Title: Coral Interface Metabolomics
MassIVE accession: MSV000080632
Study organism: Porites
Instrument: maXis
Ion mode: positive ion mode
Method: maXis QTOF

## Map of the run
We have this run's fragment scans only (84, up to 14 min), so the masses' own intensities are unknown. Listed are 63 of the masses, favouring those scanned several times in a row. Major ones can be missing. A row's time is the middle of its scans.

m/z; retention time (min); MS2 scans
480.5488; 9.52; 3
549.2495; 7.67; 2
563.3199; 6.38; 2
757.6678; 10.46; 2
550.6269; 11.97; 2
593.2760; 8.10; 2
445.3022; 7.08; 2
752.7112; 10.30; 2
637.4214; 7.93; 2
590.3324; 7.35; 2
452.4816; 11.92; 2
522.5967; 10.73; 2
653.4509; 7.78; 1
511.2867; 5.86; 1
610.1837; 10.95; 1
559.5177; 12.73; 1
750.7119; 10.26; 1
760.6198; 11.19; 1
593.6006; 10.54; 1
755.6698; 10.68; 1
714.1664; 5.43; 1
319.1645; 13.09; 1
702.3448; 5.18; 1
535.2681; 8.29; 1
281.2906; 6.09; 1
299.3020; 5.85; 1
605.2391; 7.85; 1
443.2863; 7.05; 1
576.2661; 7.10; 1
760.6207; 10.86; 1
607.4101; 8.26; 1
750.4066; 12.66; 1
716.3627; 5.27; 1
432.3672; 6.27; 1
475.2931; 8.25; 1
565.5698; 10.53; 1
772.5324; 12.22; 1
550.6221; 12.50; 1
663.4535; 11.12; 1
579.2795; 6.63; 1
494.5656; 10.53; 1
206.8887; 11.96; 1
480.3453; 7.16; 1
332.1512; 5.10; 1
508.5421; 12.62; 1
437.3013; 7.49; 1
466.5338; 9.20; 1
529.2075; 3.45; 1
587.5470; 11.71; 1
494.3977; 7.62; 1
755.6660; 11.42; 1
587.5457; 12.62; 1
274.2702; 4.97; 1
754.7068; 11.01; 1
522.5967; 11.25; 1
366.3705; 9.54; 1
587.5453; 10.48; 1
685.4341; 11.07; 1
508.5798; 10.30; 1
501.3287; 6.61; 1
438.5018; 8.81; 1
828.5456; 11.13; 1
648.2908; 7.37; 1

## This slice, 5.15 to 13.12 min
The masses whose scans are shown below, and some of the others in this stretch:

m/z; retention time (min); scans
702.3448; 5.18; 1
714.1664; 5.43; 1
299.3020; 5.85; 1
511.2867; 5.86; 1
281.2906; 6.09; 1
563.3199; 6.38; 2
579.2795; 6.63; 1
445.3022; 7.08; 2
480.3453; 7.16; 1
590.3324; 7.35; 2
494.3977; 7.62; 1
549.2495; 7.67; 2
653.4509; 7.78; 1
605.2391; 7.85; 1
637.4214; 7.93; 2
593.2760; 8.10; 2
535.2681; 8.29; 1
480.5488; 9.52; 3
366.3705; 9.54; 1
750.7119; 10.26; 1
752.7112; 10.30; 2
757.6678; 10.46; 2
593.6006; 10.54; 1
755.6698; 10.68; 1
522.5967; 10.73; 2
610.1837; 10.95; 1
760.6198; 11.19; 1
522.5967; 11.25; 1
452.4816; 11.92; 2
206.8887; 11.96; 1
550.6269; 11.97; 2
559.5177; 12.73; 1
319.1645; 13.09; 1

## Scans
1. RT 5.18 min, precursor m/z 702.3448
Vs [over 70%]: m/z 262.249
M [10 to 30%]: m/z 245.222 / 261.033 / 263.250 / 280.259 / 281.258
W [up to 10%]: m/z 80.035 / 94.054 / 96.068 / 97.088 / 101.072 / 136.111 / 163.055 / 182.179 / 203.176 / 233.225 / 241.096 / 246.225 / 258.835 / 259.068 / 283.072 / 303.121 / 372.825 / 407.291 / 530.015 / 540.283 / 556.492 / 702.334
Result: Fragments with one fitting formula: 163.055 C13H7+. No formula scored well. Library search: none.

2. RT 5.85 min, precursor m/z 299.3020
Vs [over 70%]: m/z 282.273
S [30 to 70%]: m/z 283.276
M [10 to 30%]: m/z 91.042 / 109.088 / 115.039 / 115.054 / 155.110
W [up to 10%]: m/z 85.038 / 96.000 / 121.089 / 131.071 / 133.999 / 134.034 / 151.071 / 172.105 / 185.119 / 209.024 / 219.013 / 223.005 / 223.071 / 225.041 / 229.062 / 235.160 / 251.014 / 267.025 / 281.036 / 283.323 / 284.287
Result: No formula scored well. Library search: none.

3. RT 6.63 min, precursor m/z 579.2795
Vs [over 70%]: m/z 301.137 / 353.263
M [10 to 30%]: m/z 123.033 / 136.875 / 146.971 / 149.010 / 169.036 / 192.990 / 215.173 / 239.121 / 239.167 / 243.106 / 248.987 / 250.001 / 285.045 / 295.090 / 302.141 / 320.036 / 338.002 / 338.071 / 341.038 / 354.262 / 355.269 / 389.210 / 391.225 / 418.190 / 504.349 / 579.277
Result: Ion formula probably C25H48NaO11S+. This ion alone may not settle the call. Much of the strong signal is not assigned to this ion.

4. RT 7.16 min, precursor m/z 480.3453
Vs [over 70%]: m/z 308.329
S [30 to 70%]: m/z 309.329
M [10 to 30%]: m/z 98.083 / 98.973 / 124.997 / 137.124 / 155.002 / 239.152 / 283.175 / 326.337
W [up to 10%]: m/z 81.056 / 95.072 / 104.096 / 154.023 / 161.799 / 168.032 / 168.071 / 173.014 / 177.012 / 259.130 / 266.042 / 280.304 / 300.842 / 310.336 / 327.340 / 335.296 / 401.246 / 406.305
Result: Ion formula probably C24H51NO6P+.

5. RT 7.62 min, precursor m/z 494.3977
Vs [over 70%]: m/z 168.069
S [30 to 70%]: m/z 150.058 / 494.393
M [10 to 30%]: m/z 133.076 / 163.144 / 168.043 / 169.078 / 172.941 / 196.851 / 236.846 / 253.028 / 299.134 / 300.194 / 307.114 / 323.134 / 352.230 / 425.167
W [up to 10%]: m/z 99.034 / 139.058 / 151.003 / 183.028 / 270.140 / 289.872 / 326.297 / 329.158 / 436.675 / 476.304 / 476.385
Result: Fragments with one fitting formula: 163.144 C7H19N2O2+, 133.076 C8H9N2+. No formula scored well. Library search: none.

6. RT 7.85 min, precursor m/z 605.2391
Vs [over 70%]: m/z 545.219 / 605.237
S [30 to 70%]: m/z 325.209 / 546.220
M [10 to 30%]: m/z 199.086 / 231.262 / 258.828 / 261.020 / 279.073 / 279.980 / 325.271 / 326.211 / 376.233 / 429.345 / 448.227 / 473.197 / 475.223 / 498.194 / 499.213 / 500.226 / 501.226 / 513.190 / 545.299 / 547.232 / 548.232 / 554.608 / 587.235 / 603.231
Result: Ion formula probably C35H33N4O6+.

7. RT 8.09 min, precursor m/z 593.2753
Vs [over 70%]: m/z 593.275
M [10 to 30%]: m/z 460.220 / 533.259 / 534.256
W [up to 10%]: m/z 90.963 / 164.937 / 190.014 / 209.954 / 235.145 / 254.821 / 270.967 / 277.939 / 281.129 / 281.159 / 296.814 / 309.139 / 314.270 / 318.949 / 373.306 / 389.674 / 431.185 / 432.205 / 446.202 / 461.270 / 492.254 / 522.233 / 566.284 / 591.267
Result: Ion formula probably C35H37N4O5+. This ion alone may not settle the call.

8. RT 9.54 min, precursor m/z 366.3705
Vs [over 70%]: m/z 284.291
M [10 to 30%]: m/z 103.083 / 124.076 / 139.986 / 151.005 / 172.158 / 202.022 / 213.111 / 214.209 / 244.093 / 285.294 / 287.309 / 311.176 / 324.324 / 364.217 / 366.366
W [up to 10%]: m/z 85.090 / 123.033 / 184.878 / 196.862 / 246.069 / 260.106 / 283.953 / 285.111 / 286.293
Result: Precursor loses C3H6 to 324.324. Fragments with one fitting formula: 124.076 C7H10NO+. No formula scored well. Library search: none.

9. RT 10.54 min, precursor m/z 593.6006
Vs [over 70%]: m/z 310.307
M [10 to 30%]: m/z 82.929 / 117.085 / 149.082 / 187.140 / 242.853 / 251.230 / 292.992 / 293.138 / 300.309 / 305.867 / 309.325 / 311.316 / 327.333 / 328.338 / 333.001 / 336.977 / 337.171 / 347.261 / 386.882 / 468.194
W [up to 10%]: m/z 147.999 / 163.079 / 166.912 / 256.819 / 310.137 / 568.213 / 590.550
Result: Ion formula probably C38H77N2O2+. A better scan would help confirm this. Much of the strong signal is not assigned to this ion.

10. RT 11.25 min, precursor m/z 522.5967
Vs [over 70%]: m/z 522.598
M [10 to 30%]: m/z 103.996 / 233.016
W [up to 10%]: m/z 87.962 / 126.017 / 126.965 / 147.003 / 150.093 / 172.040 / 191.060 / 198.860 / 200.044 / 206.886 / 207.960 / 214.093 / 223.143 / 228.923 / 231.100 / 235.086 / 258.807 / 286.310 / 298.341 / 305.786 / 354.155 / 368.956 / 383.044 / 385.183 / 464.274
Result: Ion formula probably C36H76N+.

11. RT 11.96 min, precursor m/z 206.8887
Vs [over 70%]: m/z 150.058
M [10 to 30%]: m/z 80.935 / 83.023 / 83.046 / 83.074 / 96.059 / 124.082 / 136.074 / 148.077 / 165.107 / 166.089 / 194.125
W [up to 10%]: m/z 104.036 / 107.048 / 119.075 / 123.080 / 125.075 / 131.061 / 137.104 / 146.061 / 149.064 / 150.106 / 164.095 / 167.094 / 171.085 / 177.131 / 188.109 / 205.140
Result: No formula scored well. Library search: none.

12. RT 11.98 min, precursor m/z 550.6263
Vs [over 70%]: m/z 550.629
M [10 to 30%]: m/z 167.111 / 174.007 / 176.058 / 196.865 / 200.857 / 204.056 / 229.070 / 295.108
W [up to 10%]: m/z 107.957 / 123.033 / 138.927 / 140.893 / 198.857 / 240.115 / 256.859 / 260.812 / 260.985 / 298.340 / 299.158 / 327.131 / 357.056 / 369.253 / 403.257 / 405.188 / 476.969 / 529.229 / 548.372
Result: Ion formula probably C38H80N+. A better scan would help confirm this.

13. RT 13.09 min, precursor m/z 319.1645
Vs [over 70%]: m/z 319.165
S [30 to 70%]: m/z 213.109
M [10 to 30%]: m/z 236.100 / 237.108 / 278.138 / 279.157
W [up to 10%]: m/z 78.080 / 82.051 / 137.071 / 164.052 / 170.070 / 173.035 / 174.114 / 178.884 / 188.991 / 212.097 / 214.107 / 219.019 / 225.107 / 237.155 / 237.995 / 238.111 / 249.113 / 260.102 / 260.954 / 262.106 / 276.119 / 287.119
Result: Fragments with one fitting formula: 137.071 C7H9N2O+. No formula scored well. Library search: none.

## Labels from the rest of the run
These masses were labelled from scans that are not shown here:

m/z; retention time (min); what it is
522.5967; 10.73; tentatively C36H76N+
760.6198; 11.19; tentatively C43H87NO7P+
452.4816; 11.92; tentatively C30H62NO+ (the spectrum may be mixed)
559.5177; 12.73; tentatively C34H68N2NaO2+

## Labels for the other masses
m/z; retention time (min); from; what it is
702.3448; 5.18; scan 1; no label
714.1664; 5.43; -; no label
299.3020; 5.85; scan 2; no label
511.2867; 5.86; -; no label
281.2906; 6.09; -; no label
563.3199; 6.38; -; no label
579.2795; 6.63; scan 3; tentatively C25H48NaO11S+ (the spectrum may be mixed)
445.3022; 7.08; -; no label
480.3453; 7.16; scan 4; tentatively C24H51NO6P+
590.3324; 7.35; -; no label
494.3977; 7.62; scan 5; no label
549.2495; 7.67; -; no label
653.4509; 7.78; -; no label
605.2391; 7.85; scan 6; tentatively C35H33N4O6+
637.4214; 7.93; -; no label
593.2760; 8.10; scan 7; tentatively C35H37N4O5+
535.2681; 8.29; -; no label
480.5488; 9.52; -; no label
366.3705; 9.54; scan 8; no label
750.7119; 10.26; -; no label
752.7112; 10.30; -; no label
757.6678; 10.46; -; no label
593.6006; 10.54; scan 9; tentatively C38H77N2O2+ (the spectrum may be mixed)
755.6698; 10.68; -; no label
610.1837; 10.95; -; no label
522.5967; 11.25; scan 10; tentatively C36H76N+
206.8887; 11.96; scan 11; no label
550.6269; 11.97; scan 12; tentatively C38H80N+
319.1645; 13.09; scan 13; no label